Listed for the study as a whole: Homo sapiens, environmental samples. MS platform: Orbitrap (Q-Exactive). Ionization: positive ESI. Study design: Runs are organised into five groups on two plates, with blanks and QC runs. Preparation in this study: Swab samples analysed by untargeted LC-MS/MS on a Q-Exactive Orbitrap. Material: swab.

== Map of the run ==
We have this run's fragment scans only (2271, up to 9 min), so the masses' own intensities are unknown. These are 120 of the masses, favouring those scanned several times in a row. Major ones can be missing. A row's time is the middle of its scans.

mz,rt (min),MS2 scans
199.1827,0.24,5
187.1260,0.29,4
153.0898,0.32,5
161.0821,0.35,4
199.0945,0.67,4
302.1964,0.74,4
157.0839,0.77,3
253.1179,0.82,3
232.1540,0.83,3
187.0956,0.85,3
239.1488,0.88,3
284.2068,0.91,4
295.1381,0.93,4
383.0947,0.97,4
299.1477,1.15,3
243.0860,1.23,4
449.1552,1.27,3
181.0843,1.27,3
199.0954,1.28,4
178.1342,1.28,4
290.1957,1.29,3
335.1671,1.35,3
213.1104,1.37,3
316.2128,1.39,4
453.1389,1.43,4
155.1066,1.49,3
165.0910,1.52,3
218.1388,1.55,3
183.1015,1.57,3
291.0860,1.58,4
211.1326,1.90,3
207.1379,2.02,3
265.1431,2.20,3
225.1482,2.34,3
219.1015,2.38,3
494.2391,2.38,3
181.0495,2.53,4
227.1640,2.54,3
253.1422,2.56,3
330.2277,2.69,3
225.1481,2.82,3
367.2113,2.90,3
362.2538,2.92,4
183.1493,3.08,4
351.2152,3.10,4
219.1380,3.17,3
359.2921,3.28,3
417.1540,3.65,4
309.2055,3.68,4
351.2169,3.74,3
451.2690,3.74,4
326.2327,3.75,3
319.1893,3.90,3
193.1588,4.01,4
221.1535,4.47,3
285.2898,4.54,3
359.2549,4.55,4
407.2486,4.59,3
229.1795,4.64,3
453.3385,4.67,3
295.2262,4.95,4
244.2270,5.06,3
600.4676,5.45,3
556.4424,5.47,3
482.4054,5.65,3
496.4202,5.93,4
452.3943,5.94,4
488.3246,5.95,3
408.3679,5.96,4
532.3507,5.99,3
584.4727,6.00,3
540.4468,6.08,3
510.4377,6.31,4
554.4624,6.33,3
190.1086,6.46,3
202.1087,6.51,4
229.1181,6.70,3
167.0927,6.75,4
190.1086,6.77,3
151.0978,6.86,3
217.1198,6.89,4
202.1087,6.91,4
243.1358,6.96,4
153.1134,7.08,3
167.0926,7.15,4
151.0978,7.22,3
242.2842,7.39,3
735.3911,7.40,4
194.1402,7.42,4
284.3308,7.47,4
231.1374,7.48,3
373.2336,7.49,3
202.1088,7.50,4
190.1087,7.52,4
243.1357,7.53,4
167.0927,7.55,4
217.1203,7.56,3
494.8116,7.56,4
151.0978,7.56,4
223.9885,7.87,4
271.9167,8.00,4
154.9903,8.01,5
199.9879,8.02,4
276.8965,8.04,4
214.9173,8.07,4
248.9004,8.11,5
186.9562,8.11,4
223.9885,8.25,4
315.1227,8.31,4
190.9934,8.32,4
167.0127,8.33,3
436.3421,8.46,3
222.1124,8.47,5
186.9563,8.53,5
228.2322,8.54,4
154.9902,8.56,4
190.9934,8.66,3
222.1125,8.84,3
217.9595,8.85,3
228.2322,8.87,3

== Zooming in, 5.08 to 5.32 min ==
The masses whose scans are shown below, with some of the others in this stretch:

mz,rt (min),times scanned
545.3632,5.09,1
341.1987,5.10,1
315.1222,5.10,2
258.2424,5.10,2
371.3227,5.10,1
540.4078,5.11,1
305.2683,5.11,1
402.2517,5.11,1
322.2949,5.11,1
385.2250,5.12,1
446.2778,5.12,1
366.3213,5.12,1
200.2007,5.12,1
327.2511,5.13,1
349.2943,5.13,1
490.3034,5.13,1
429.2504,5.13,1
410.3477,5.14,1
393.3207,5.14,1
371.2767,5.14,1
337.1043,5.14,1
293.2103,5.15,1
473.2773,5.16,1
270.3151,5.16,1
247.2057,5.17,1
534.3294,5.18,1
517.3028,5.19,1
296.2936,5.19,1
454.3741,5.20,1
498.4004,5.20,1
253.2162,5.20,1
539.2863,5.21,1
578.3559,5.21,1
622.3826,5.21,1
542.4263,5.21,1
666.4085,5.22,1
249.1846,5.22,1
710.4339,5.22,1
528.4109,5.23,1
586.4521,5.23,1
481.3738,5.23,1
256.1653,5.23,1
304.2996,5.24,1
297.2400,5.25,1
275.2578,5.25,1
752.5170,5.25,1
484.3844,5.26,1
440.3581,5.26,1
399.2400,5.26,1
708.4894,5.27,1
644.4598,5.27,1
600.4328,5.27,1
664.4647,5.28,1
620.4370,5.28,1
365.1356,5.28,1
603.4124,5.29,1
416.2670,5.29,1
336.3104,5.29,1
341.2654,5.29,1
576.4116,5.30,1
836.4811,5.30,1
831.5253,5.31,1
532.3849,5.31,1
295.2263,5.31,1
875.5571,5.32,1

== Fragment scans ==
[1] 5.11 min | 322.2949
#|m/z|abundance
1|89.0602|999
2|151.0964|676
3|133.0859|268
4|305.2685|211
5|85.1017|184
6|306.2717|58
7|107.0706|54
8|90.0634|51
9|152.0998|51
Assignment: [M+NH4]+ of C17H36O4; a weak lead is 2-[2-(2-undecoxyethoxy)ethoxy]ethanol, CCCCCCCCCCCOCCOCCOCCO or something close to it. (p = 0.69). Likely class: Organooxygen compounds.
Peak formulas, by exact mass:
305.2685 C17H37O4+ loss of NH3
151.0964 C6H15O4+
107.0706 C4H11O3+
85.1017 C6H13+

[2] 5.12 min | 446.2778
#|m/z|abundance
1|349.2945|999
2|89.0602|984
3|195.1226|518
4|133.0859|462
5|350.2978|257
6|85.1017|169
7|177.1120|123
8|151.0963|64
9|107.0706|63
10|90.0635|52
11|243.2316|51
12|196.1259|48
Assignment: [M+NH4]+ of C19H40O8S; a weak lead is CCCCCCCCCCCOCCOCCOCCOCCOS(=O)(=O)O or something close to it. (p = 0.59). Likely class: Organic sulfuric acids and derivatives.
Peak formulas, by exact mass:
349.2945 C19H41O5+ loss of H3NO3S
243.2316 C15H31O2+
195.1226 C8H19O5+
177.1120 C8H17O4+
151.0963 C6H15O4+
133.0859 C6H13O3+
107.0706 C4H11O3+
89.0602 C4H9O2+
85.1017 C6H13+

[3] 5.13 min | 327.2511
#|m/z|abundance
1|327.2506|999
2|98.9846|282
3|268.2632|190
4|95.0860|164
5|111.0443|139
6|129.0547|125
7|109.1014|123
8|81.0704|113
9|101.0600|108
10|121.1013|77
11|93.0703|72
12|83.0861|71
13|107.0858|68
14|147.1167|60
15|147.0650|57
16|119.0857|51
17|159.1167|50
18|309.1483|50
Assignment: Comes out with scan 1, and the two masses fit one molecule, C17H36O4, as [M+NH4]+ there and [M+Na]+ here. So this ion is probably C17H36NaO4+.

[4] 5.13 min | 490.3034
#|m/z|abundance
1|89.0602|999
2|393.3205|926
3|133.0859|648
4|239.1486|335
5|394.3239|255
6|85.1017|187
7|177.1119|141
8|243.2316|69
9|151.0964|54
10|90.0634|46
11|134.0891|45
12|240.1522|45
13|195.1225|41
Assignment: Ion C21H48NO9S+, likely [M+NH4]+ of C21H44O9S; structure open. (p = 0.94). Likely class: Organic sulfuric acids and derivatives.
Structure candidates for C21H44O9S [M+NH4]+, most likely first:
CCCCCCCCCCCOCCOCCOCCOCCOCCOS(=O)(=O)O (in silico), p=0.19
other, p=0.81
Peak formulas, by exact mass:
393.3205 C21H45O6+ loss of H3NO3S
243.2316 C15H31O2+
239.1486 C10H23O6+
195.1225 C8H19O5+
177.1119 C8H17O4+
151.0964 C6H15O4+
133.0859 C6H13O3+
89.0602 C4H9O2+
85.1017 C6H13+

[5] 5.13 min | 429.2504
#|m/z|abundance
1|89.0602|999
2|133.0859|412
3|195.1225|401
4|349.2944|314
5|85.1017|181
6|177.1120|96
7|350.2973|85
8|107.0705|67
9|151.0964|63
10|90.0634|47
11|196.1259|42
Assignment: Elutes with scan 2, and the two masses fit one molecule, C19H40O8S, as [M+NH4]+ there and [M+H]+ here. So this ion is probably C19H41O8S+.
Structure candidates for C19H40O8S [M+H]+, most likely first:
CCCCCCCCCCCOCCOCCOCCOCCOS(=O)(=O)O, p=0.38
other, p=0.62
Peak formulas, by exact mass:
349.2944 C19H41O5+ loss of SO3
195.1225 C8H19O5+
177.1120 C8H17O4+
151.0964 C6H15O4+
133.0859 C6H13O3+
107.0705 C4H11O3+
89.0602 C4H9O2+
85.1017 C6H13+

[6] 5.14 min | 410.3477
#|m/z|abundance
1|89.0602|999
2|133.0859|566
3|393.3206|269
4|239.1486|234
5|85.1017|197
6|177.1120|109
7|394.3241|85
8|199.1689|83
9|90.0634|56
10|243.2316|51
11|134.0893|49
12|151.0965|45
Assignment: [M+NH4]+ of C21H44O6; a weak lead is 2-[2-[2-[2-(2-undecoxyethoxy)ethoxy]ethoxy]ethoxy]ethanol, CCCCCCCCCCCOCCOCCOCCOCCOCCO or something close to it. (p = 0.64). Likely class: Organooxygen compounds.
Peak formulas, by exact mass:
393.3206 C21H45O6+ loss of NH3
239.1486 C10H23O6+
199.1689 C12H23O2+
151.0965 C6H15O4+
85.1017 C6H13+

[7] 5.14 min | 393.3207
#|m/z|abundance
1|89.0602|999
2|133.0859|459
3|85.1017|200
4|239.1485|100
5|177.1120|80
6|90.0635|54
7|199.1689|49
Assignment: Elutes with scan 6, and the two masses fit one molecule, C21H44O6, as [M+NH4]+ there and [M+H]+ here. [M+H]+ of C21H44O6; a weak lead is 2-[2-[2-[2-(2-undecoxyethoxy)ethoxy]ethoxy]ethoxy]ethanol, CCCCCCCCCCCOCCOCCOCCOCCOCCO or something close to it. (p = 0.51).
Peak formulas, by exact mass:
239.1485 C10H23O6+
199.1689 C12H23O2+
85.1017 C6H13+

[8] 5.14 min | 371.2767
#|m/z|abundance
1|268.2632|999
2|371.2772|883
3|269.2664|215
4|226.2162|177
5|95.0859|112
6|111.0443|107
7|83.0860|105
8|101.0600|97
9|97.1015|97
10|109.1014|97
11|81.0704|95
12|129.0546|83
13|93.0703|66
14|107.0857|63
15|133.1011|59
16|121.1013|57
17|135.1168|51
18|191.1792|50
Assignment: Ion formula C19H40NaO5+; adduct and structure open. This ion alone may not settle the call.

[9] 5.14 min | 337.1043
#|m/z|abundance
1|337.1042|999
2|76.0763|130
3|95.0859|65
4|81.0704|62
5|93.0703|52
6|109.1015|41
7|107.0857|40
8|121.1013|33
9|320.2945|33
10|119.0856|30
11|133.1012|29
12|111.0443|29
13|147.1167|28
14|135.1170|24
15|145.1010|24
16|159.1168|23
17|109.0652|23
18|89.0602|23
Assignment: Tentative composition C18H18NaO5+. (p = 0.63).
Peak formulas, by exact mass:
337.1042 precursor
159.1168 C12H15+
147.1167 C11H15+
145.1010 C11H13+
135.1170 C10H15+
133.1012 C10H13+
121.1013 C9H13+
119.0856 C9H11+
111.0443 C6H7O2+
109.1015 C8H13+
109.0652 C7H9O+
107.0857 C8H11+
95.0859 C7H11+
93.0703 C7H9+
81.0704 C6H9+

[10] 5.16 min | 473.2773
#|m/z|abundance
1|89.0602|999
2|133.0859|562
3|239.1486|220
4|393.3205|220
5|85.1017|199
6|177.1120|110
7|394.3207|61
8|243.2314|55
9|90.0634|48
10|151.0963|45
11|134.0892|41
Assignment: Appears at about the same time as scan 4, and the two masses fit one molecule, C21H44O9S, as [M+NH4]+ there and [M+H]+ here. Going by this scan only: Neutral losses: SO3 to 393.3205. Small ions: 133.0859 C6H13O3+, 89.0602 C4H9O2+, 85.1017 C6H13+. Commonly read as 133.0859 (polyethylene glycol unit), 89.0602 (polyethylene glycol unit), though other structures fit.

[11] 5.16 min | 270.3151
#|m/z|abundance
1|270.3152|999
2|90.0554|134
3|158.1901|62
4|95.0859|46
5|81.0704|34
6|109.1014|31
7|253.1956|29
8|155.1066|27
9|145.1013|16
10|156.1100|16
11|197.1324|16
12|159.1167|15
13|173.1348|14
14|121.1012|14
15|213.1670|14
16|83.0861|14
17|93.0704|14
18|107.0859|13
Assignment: Ion formula C18H40N+; adduct and structure open. A better scan would help confirm this.

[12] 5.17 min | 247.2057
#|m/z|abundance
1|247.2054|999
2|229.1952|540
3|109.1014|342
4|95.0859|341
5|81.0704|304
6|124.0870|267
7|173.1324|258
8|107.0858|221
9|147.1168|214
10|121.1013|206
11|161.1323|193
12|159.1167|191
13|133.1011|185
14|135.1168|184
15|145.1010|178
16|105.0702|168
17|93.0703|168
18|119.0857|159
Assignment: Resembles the [M+H-H2O]+ spectrum of FA 18:2 (m/z 263.2369); the precursor differs by -CH4. Ion formula C17H27O+. Treat the relationship as a lead only.
Peak formulas, by exact mass:
247.2054 precursor
229.1952 C17H25+ loss of H2O
173.1324 C13H17+ loss of C4H10O
161.1323 C12H17+ loss of C5H10O
159.1167 C12H15+ loss of C5H12O
147.1168 C11H15+
145.1010 C11H13+
135.1168 C10H15+
133.1011 C10H13+
121.1013 C9H13+
119.0857 C9H11+
109.1014 C8H13+
107.0858 C8H11+
105.0702 C8H9+
95.0859 C7H11+
93.0703 C7H9+
81.0704 C6H9+

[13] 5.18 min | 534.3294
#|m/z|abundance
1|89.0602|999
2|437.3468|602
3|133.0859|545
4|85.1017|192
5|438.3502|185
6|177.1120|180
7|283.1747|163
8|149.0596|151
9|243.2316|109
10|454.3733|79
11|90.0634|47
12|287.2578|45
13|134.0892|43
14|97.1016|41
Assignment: Ion C23H52NO10S+, likely [M+NH4]+ of C23H48O10S; structure open. (p = 0.90). Likely class: Organic sulfuric acids and derivatives.
Structure candidates for C23H48O10S [M+NH4]+, most likely first:
CCCCCCCCCCCOCCOCCOCCOCCOCCOCCOS(=O)(=O)O (in silico), p=0.19
other, p=0.81
Peak formulas, by exact mass:
437.3468 C23H49O7+ loss of H3NO3S
287.2578 C17H35O3+
283.1747 C12H27O7+
243.2316 C15H31O2+
177.1120 C8H17O4+
149.0596 C9H9O2+
133.0859 C6H13O3+
97.1016 C7H13+
89.0602 C4H9O2+
85.1017 C6H13+

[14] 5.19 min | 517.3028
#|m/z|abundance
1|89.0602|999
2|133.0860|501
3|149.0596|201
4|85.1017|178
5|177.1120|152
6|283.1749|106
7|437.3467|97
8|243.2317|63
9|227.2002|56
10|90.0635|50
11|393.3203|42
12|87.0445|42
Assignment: Elutes with scan 13, and together they fit one molecule, C23H48O10S, as [M+NH4]+ there and [M+H]+ here. So this ion is probably C23H49O10S+.
Peak formulas, by exact mass:
437.3467 C23H49O7+ loss of SO3
393.3203 C21H45O6+
283.1749 C12H27O7+
243.2317 C15H31O2+
227.2002 C14H27O2+
177.1120 C8H17O4+
149.0596 C9H9O2+
133.0860 C6H13O3+
89.0602 C4H9O2+
87.0445 C4H7O2+
85.1017 C6H13+

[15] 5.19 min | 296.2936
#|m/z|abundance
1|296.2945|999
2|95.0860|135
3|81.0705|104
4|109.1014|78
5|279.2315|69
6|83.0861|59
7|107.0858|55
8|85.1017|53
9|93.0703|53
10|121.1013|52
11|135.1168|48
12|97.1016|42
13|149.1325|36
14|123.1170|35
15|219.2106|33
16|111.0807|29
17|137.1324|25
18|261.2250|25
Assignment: Tentative composition C19H38NO+. A better scan would help confirm this. (p = 0.74).
Peak formulas, by exact mass:
296.2945 precursor
219.2106 C16H27+
149.1325 C11H17+
137.1324 C10H17+
135.1168 C10H15+
123.1170 C9H15+
121.1013 C9H13+
111.0807 C7H11O+
109.1014 C8H13+
107.0858 C8H11+
97.1016 C7H13+
95.0860 C7H11+
93.0703 C7H9+
85.1017 C6H13+
83.0861 C6H11+
81.0705 C6H9+

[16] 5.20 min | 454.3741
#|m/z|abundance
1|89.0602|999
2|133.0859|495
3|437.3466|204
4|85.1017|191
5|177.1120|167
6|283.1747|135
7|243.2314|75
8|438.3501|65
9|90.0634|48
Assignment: [M+NH4]+ of C23H48O7; a weak lead is CCCCCCCCCCCOCCOCCOCCOCCOCCOCCO or something close to it. (p = 0.66).
Peak formulas, by exact mass:
437.3466 C23H49O7+ loss of NH3
283.1747 C12H27O7+
243.2314 C15H31O2+
177.1120 C8H17O4+
133.0859 C6H13O3+
89.0602 C4H9O2+
85.1017 C6H13+

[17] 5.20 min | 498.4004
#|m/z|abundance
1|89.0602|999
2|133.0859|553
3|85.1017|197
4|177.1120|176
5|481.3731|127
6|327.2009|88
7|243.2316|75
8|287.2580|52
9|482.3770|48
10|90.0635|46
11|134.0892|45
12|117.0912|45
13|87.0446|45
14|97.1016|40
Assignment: [M+NH4]+ of C25H52O8; a weak lead is CCCCCCCCCCCOCCOCCOCCOCCOCCOCCOCCO or something close to it. (p = 0.56).
Peak formulas, by exact mass:
481.3731 C25H53O8+ loss of NH3
327.2009 C14H31O8+
243.2316 C15H31O2+
177.1120 C8H17O4+
133.0859 C6H13O3+
117.0912 C6H13O2+
97.1016 C7H13+
89.0602 C4H9O2+
87.0446 C4H7O2+
85.1017 C6H13+

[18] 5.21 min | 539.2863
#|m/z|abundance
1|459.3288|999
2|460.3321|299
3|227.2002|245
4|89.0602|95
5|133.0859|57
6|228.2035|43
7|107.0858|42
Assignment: Appears at about the same time as scan 13, and the two masses fit one molecule, C23H48O10S, as [M+NH4]+ there and [M+Na]+ here. So this ion is probably C23H48NaO10S+.
Peak formulas, by exact mass:
459.3288 C23H48NaO7+ loss of SO3
227.2002 C14H27O2+
133.0859 C6H13O3+
107.0858 C8H11+
89.0602 C4H9O2+

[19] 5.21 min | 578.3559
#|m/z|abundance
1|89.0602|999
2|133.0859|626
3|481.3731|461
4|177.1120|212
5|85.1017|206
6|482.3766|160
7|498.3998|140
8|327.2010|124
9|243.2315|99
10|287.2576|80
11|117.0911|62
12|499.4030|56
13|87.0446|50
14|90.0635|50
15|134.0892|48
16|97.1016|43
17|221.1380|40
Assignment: [M+NH4]+ of C25H52O11S; a weak lead is CCCCCCCCCCCOCCOCCOCCOCCOCCOCCOCCOS(=O)(=O)O or something close to it. (p = 0.52). Likely class: Organic sulfuric acids and derivatives.
Peak formulas, by exact mass:
481.3731 C25H53O8+ loss of H3NO3S
327.2010 C14H31O8+
287.2576 C17H35O3+
243.2315 C15H31O2+
221.1380 C10H21O5+
177.1120 C8H17O4+
133.0859 C6H13O3+
117.0911 C6H13O2+
97.1016 C7H13+
89.0602 C4H9O2+
87.0446 C4H7O2+
85.1017 C6H13+

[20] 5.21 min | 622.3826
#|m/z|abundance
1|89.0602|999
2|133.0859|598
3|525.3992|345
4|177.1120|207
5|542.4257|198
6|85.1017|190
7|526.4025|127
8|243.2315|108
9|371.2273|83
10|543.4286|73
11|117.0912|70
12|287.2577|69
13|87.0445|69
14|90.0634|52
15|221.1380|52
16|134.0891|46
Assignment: Ion C27H60NO12S+, likely [M+NH4]+ of C27H56O12S; structure open. (p = 0.87). Likely class: Organic sulfuric acids and derivatives.
Structure candidates for C27H56O12S [M+NH4]+, most likely first:
CCCCCCCCCCCOCCOCCOCCOCCOCCOCCOCCOCCOS(=O)(=O)O (in silico), p=0.16
other, p=0.84
Peak formulas, by exact mass:
525.3992 C27H57O9+ loss of H3NO3S
371.2273 C16H35O9+
287.2577 C17H35O3+
243.2315 C15H31O2+
221.1380 C10H21O5+
177.1120 C8H17O4+
133.0859 C6H13O3+
117.0912 C6H13O2+
89.0602 C4H9O2+
87.0445 C4H7O2+
85.1017 C6H13+

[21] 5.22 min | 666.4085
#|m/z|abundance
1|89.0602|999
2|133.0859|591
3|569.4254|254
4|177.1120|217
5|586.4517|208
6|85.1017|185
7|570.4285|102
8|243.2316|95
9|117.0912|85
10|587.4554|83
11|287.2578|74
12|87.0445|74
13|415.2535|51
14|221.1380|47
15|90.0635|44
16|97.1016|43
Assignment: Ion C29H64NO13S+, likely [M+NH4]+ of C29H60O13S; structure open. (p = 0.79). Likely class: Organic sulfuric acids and derivatives.
Structure candidates for C29H60O13S [M+NH4]+, most likely first:
CCCCCCCCCCCOCCOCCOCCOCCOCCOCCOCCOCCOCCOS(=O)(=O)O (in silico), p=0.15
other, p=0.85
Peak formulas, by exact mass:
569.4254 C29H61O10+ loss of H3NO3S
415.2535 C18H39O10+
287.2578 C17H35O3+
243.2316 C15H31O2+
221.1380 C10H21O5+
177.1120 C8H17O4+
133.0859 C6H13O3+
117.0912 C6H13O2+
97.1016 C7H13+
89.0602 C4H9O2+
87.0445 C4H7O2+
85.1017 C6H13+

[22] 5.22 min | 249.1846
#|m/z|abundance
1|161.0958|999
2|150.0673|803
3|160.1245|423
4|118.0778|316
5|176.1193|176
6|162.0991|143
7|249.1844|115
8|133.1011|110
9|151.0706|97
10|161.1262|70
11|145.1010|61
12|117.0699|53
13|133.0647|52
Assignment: Ion C16H25O2+, likely [M+H]+ of C16H24O2; structure open. (p = 0.85).
Peak formulas, by exact mass:
249.1844 precursor
176.1193 C12H16O+•
161.0958 C11H13O+ loss of C5H12O
160.1245 C12H16+•
150.0673 C9H10O2+•
145.1010 C11H13+
133.1011 C10H13+
133.0647 C9H9O+
118.0778 C9H10+•
117.0699 C9H9+

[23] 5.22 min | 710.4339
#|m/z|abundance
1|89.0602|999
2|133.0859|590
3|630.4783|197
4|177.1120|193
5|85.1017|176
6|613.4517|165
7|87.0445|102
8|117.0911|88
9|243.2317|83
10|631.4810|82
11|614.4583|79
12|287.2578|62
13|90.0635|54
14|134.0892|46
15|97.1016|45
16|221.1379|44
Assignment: Tentative composition C34H64NO14+. This ion alone may not settle the call. (p = 0.62).
Peak formulas, by exact mass:
287.2578 C17H35O3+
243.2317 C15H31O2+
221.1379 C10H21O5+
177.1120 C8H17O4+
133.0859 C6H13O3+
117.0911 C6H13O2+
97.1016 C7H13+
89.0602 C4H9O2+
87.0445 C4H7O2+
85.1017 C6H13+

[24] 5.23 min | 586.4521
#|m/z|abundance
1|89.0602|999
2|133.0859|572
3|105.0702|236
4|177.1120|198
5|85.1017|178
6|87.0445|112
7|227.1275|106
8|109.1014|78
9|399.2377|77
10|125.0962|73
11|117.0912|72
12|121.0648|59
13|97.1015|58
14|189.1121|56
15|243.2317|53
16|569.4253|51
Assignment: [M+NH4]+ of C29H60O10; a weak lead is CCCCCCCCCCCOCCOCCOCCOCCOCCOCCOCCOCCOCCO or something close to it. (p = 0.67). Likely class: Organooxygen compounds.
Peak formulas, by exact mass:
569.4253 C29H61O10+ loss of NH3
243.2317 C15H31O2+
227.1275 C12H19O4+
189.1121 C9H17O4+
177.1120 C8H17O4+
133.0859 C6H13O3+
125.0962 C8H13O+
121.0648 C8H9O+
117.0912 C6H13O2+
109.1014 C8H13+
105.0702 C8H9+
97.1015 C7H13+
89.0602 C4H9O2+
87.0445 C4H7O2+
85.1017 C6H13+

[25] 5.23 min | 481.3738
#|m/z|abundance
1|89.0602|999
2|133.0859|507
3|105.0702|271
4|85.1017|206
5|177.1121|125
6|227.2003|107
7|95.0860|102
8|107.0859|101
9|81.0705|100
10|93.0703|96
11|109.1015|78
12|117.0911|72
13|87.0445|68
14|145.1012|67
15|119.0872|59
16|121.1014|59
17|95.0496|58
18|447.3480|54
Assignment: Comes out with scan 17, and the two masses fit one molecule, C25H52O8, as [M+NH4]+ there and [M+H]+ here. The ion is then C25H53O8+.
Peak formulas, by exact mass:
227.2003 C14H27O2+
177.1121 C8H17O4+
145.1012 C11H13+
133.0859 C6H13O3+
121.1014 C9H13+
117.0911 C6H13O2+
109.1015 C8H13+
107.0859 C8H11+
105.0702 C8H9+
95.0860 C7H11+
95.0496 C6H7O+
93.0703 C7H9+
89.0602 C4H9O2+
87.0445 C4H7O2+
85.1017 C6H13+
81.0705 C6H9+

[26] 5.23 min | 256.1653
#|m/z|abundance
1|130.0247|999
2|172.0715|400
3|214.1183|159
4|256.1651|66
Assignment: Ion C12H22N3O3+, likely [M+H]+ of C12H21N3O3; structure open. (p = 0.97).
Structure candidates for C12H21N3O3 [M+H]+, most likely first:
1,3,5-tri(propan-2-yl)-1,3,5-triazinane-2,4,6-trione, CC(C)n1c(=O)n(C(C)C)c(=O)n(C(C)C)c1=O, p=0.36
1,3,5-tripropyl-1,3,5-triazinane-2,4,6-trione, CCCn1c(=O)n(CCC)c(=O)n(CCC)c1=O, p=0.13
2,4,6-tri(propan-2-yloxy)-1,3,5-triazine, CC(C)Oc1nc(OC(C)C)nc(OC(C)C)n1, p=0.05
CC(C)N=c1on(C(C)C)c(=O)n(C(C)C)c1=O, p=0.04
2,4,6-tripropoxy-1,3,5-triazine, CCCOc1nc(OCCC)nc(OCCC)n1, p=0.04
other, p=0.38
Peak formulas, by exact mass:
256.1651 precursor
214.1183 C9H16N3O3+ loss of C3H6
172.0715 C6H10N3O3+ loss of C6H12
130.0247 C3H4N3O3+

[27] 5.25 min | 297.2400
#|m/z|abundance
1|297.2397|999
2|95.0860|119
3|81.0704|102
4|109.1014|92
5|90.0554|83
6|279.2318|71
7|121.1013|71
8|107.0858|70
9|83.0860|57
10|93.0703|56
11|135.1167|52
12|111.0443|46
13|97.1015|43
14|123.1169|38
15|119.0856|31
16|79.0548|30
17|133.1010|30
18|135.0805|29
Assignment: Ion C16H34NaO3+, likely [M+Na]+ of C16H34O3; structure open. This ion alone may not settle the call. (p = 0.73).
Peak formulas, by exact mass:
297.2397 precursor
135.1167 C10H15+
123.1169 C9H15+
121.1013 C9H13+
109.1014 C8H13+
107.0858 C8H11+
97.1015 C7H13+
95.0860 C7H11+
93.0703 C7H9+
83.0860 C6H11+
81.0704 C6H9+
79.0548 C6H7+

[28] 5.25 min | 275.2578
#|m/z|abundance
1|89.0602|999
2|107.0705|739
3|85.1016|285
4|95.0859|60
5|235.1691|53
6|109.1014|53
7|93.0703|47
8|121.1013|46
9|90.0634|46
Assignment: Appears at about the same time as scan 27, and together they fit one molecule, C16H34O3, as [M+Na]+ there and [M+H]+ here. [M+H]+ of C16H34O3; probably 2-(2-dodecoxyethoxy)ethanol, CCCCCCCCCCCCOCCOCCO or a near isomer. (p = 0.73). Likely class: Organooxygen compounds.
Peak formulas, by exact mass:
121.1013 C9H13+
109.1014 C8H13+
107.0705 C4H11O3+
95.0859 C7H11+
93.0703 C7H9+
85.1016 C6H13+

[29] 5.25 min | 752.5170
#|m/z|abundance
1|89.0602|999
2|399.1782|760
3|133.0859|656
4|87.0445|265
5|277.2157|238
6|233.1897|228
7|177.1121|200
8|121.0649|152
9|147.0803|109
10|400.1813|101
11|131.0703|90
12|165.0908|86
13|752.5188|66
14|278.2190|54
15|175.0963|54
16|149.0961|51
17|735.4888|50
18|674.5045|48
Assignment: Tentatively CC(C)(C)CC(C)(C)c1ccc(OCCOCCOCCOCCOCCOCCOCCOCCOCCOCCOCCOCCO)cc1 (C38H70O13, [M+NH4]+). (p = 0.56).
Structure candidates for C38H70O13 [M+NH4]+, most likely first:
CC(C)(C)CC(C)(C)c1ccc(OCCOCCOCCOCCOCCOCCOCCOCCOCCOCCOCCOCCO)cc1, p=0.56
CCCCCCCCc1ccc(OCCOCCOCCOCCOCCOCCOCCOCCOCCOCCOCCOCCO)cc1, p=0.08
other, p=0.36
Peak formulas, by exact mass:
752.5188 precursor
735.4888 C38H71O13+ loss of NH3
277.2157 C18H29O2+
233.1897 C16H25O+
177.1121 C8H17O4+
175.0963 C8H15O4+
165.0908 C10H13O2+
149.0961 C10H13O+
147.0803 C10H11O+
133.0859 C6H13O3+
131.0703 C6H11O3+
121.0649 C8H9O+
89.0602 C4H9O2+
87.0445 C4H7O2+

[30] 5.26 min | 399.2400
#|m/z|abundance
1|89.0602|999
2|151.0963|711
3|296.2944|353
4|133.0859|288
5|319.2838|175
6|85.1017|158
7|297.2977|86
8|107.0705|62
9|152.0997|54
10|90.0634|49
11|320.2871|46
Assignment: [M+H]+ of C18H38O7S; a weak lead is 2-[2-(2-dodecoxyethoxy)ethoxy]ethyl hydrogen sulfate, CCCCCCCCCCCCOCCOCCOCCOS(=O)(=O)O or something close to it. (p = 0.63). Likely class: Organic sulfuric acids and derivatives.
Peak formulas, by exact mass:
319.2838 C18H39O4+ loss of SO3
151.0963 C6H15O4+
133.0859 C6H13O3+
107.0705 C4H11O3+
89.0602 C4H9O2+
85.1017 C6H13+

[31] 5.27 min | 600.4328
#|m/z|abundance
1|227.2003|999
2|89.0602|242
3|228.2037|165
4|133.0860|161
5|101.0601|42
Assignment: Ion C29H62NO11+, likely [M+NH4]+ of C29H58O11; structure open. (p = 0.96).
Structure candidates for C29H58O11 [M+NH4]+, most likely first:
CCCCCCCCCCCC(=O)OCCOCCOCCOCCOCC(O)COCCOCCOCCO (in silico), p=0.05
CCCCCCCCCCCC(=O)OCCOCC(O)COCCOCCOCCOCCOCCOCCO (in silico), p=0.04
CCCCCCCCCCCC(=O)OCCOCCOCCOCCOCCOCCOCCOCC(O)CO (in silico), p=0.03
CCCCCCCCCCCC(=O)OCCOCCOCCOCC(O)COCCOCCOCCOCCO (in silico), p=0.03
other, p=0.85
Peak formulas, by exact mass:
227.2003 C14H27O2+
133.0860 C6H13O3+
101.0601 C5H9O2+
89.0602 C4H9O2+

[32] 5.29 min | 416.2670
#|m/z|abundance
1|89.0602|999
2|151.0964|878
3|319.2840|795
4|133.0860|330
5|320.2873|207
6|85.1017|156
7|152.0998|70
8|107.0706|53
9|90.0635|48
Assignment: Appears at about the same time as scan 30, and the two masses fit one molecule, C18H38O7S, as [M+H]+ there and [M+NH4]+ here. [M+NH4]+ of C18H38O7S; probably 2-[2-(2-dodecoxyethoxy)ethoxy]ethyl hydrogen sulfate, CCCCCCCCCCCCOCCOCCOCCOS(=O)(=O)O or a near isomer. (p = 0.70). Likely class: Organic sulfuric acids and derivatives.
Peak formulas, by exact mass:
319.2840 C18H39O4+ loss of H3NO3S
151.0964 C6H15O4+
133.0860 C6H13O3+
107.0706 C4H11O3+
89.0602 C4H9O2+
85.1017 C6H13+

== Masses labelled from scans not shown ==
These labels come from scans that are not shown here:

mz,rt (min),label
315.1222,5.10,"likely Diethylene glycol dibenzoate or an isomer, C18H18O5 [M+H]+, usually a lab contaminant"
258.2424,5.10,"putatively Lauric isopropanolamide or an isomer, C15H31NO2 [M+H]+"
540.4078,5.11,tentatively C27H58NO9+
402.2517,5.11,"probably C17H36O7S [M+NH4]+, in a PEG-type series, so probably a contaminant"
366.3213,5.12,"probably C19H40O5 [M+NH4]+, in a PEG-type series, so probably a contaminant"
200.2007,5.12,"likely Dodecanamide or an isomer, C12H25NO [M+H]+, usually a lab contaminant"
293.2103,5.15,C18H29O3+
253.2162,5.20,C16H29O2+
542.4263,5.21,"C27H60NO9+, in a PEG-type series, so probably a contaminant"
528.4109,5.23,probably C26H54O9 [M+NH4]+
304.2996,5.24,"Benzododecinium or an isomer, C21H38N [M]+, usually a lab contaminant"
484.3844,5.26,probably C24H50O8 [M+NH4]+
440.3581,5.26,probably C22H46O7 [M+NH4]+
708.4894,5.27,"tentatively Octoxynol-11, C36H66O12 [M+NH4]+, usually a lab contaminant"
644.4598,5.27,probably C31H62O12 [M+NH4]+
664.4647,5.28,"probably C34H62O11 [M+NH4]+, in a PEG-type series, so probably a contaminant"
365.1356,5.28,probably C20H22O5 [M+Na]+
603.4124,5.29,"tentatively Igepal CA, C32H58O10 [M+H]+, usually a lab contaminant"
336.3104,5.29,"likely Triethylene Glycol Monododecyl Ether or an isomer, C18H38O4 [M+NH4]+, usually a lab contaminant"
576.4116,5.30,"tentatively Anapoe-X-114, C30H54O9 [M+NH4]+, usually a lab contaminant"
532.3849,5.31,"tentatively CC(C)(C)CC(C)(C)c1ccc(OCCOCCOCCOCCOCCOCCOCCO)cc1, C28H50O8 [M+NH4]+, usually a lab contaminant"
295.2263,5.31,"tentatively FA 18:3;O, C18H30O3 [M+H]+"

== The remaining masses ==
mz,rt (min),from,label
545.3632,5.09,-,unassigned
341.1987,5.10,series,"likely a PEG-type polymer or detergent, in a series with steps of C2H4O"
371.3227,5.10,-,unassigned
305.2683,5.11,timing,"probably [M+H]+ of the molecule that gives 322.2949 (tentatively 2-[2-(2-undecoxyethoxy)ethoxy]ethanol or an isomer), usually a lab contaminant"
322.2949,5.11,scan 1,"tentatively 2-[2-(2-undecoxyethoxy)ethoxy]ethanol or an isomer, C17H36O4 [M+NH4]+, usually a lab contaminant"
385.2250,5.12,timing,"probably [M+H]+ of the molecule that gives 402.2517 (C17H36O7S), in a PEG-type series, so probably a contaminant"
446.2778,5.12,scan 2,"tentatively CCCCCCCCCCCOCCOCCOCCOCCOS(=O)(=O)O or an isomer, C19H40O8S [M+NH4]+, usually a lab contaminant"
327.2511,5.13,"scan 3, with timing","probably [M+Na]+ of the molecule that gives 322.2949 (tentatively 2-[2-(2-undecoxyethoxy)ethoxy]ethanol or an isomer), usually a lab contaminant"
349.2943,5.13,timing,"probably [M+H]+ of the molecule that gives 366.3213 (C19H40O5), in a PEG-type series, so probably a contaminant"
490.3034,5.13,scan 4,"probably C21H44O9S [M+NH4]+, in a PEG-type series, so probably a contaminant"
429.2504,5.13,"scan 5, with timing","probably [M+H]+ of the molecule that gives 446.2778 (tentatively CCCCCCCCCCCOCCOCCOCCOCCOS(=O)(=O)O or an isomer), usually a lab contaminant"
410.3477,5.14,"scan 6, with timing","probably [M+NH4]+ of the molecule that gives 393.3207 (C21H44O6), usually a lab contaminant"
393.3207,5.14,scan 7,"tentatively 2-[2-[2-[2-(2-undecoxyethoxy)ethoxy]ethoxy]ethoxy]ethanol or an isomer, C21H44O6 [M+H]+, usually a lab contaminant"
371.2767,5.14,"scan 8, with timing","probably [M+Na]+ of the molecule that gives 366.3213 (C19H40O5), in a PEG-type series, so probably a contaminant"
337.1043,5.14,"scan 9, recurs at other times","tentatively C18H18NaO5+ (perhaps background, or a peak's tail)"
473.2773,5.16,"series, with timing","probably [M+H]+ of the molecule that gives 490.3034 (C21H44O9S), in a PEG-type series, so probably a contaminant"
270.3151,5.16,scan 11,probably C18H40N+
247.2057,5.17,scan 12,C17H27O+
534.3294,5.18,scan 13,"probably C23H48O10S [M+NH4]+, in a PEG-type series, so probably a contaminant"
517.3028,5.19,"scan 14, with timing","probably [M+H]+ of the molecule that gives 534.3294 (C23H48O10S), in a PEG-type series, so probably a contaminant"
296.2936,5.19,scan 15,tentatively C19H38NO+
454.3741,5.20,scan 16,"tentatively CCCCCCCCCCCOCCOCCOCCOCCOCCOCCO or an isomer, C23H48O7 [M+NH4]+, usually a lab contaminant"
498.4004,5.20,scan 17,"tentatively CCCCCCCCCCCOCCOCCOCCOCCOCCOCCOCCO or an isomer, C25H52O8 [M+NH4]+, usually a lab contaminant"
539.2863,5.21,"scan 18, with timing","probably [M+Na]+ of the molecule that gives 534.3294 (C23H48O10S), in a PEG-type series, so probably a contaminant"
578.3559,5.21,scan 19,"tentatively CCCCCCCCCCCOCCOCCOCCOCCOCCOCCOCCOS(=O)(=O)O or an isomer, C25H52O11S [M+NH4]+, usually a lab contaminant"
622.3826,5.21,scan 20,"probably C27H56O12S [M+NH4]+, in a PEG-type series, so probably a contaminant"
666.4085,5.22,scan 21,"probably C29H60O13S [M+NH4]+, in a PEG-type series, so probably a contaminant"
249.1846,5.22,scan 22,probably C16H24O2 [M+H]+
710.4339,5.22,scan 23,"tentatively C34H64NO14+, in a PEG-type series, so probably a contaminant"
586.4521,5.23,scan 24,"tentatively CCCCCCCCCCCOCCOCCOCCOCCOCCOCCOCCOCCOCCO or an isomer, C29H60O10 [M+NH4]+, usually a lab contaminant"
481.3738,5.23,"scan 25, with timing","probably [M+H]+ of the molecule that gives 498.4004 (tentatively CCCCCCCCCCCOCCOCCOCCOCCOCCOCCOCCO or an isomer), usually a lab contaminant"
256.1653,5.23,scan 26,probably C12H21N3O3 [M+H]+
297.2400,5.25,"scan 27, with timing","probably [M+Na]+ of the molecule that gives 275.2578 (likely 2-(2-dodecoxyethoxy)ethanol or an isomer), usually a lab contaminant"
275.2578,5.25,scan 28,"likely 2-(2-dodecoxyethoxy)ethanol or an isomer, C16H34O3 [M+H]+, usually a lab contaminant"
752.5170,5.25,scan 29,"tentatively CC(C)(C)CC(C)(C)c1ccc(OCCOCCOCCOCCOCCOCCOCCOCCOCCOCCOCCOCCO)cc1, C38H70O13 [M+NH4]+, usually a lab contaminant"
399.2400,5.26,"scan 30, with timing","probably [M+H]+ of the molecule that gives 416.2670 (C18H38O7S), usually a lab contaminant"
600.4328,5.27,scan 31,probably C29H58O11 [M+NH4]+
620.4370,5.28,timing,"probably [M+NH4]+ of the molecule that gives 603.4124 (tentatively Igepal CA), usually a lab contaminant"
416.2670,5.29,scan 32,"likely 2-[2-(2-dodecoxyethoxy)ethoxy]ethyl hydrogen sulfate or an isomer, C18H38O7S [M+NH4]+, usually a lab contaminant"
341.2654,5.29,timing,"probably [M+Na]+ of the molecule that gives 336.3104 (likely Triethylene Glycol Monododecyl Ether or an isomer), usually a lab contaminant"
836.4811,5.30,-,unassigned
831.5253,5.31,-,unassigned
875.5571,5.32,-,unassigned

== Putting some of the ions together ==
- At 5.11 min, 2 masses probably come from one molecule, C17H36O7S, in a PEG-type series, so probably a contaminant: 402.2517 [M+NH4]+ and 385.2250 [M+H]+.
- At 5.11 min, 3 masses probably come from one molecule, tentatively 2-[2-(2-undecoxyethoxy)ethoxy]ethanol or an isomer (C17H36O4), usually a lab contaminant: 322.2949 [M+NH4]+, 305.2683 [M+H]+ and 327.2511 [M+Na]+.
- At 5.12 min, 2 masses probably come from one molecule, tentatively CCCCCCCCCCCOCCOCCOCCOCCOS(=O)(=O)O or an isomer (C19H40O8S), usually a lab contaminant: 446.2778 [M+NH4]+ and 429.2504 [M+H]+.
- At 5.12 min, 3 masses probably come from one molecule, C19H40O5, in a PEG-type series, so probably a contaminant: 366.3213 [M+NH4]+, 349.2943 [M+H]+ and 371.2767 [M+Na]+.
- At 5.13 min, 2 masses probably come from one molecule, C21H44O9S, in a PEG-type series, so probably a contaminant: 490.3034 [M+NH4]+ and 473.2773 [M+H]+.
- At 5.14 min, 2 masses probably come from one molecule, tentatively 2-[2-[2-[2-(2-undecoxyethoxy)ethoxy]ethoxy]ethoxy]ethanol or an isomer (C21H44O6), usually a lab contaminant: 393.3207 [M+H]+ and 410.3477 [M+NH4]+.
- At 5.18 min, 3 masses probably come from one molecule, C23H48O10S, in a PEG-type series, so probably a contaminant: 534.3294 [M+NH4]+, 517.3028 [M+H]+ and 539.2863 [M+Na]+.
- At 5.20 min, 2 masses probably come from one molecule, tentatively CCCCCCCCCCCOCCOCCOCCOCCOCCOCCOCCO or an isomer (C25H52O8), usually a lab contaminant: 498.4004 [M+NH4]+ and 481.3738 [M+H]+.
- At 5.25 min, 2 masses probably come from one molecule, likely 2-(2-dodecoxyethoxy)ethanol or an isomer (C16H34O3), usually a lab contaminant: 275.2578 [M+H]+ and 297.2400 [M+Na]+.
- At 5.29 min, 2 masses probably come from one molecule, tentatively Igepal CA (C32H58O10), usually a lab contaminant: 603.4124 [M+H]+ and 620.4370 [M+NH4]+.
- At 5.29 min, 2 masses probably come from one molecule, likely 2-[2-(2-dodecoxyethoxy)ethoxy]ethyl hydrogen sulfate or an isomer (C18H38O7S), usually a lab contaminant: 416.2670 [M+NH4]+ and 399.2400 [M+H]+.
- At 5.29 min, 2 masses probably come from one molecule, likely Triethylene Glycol Monododecyl Ether or an isomer (C18H38O4), usually a lab contaminant: 336.3104 [M+NH4]+ and 341.2654 [M+Na]+.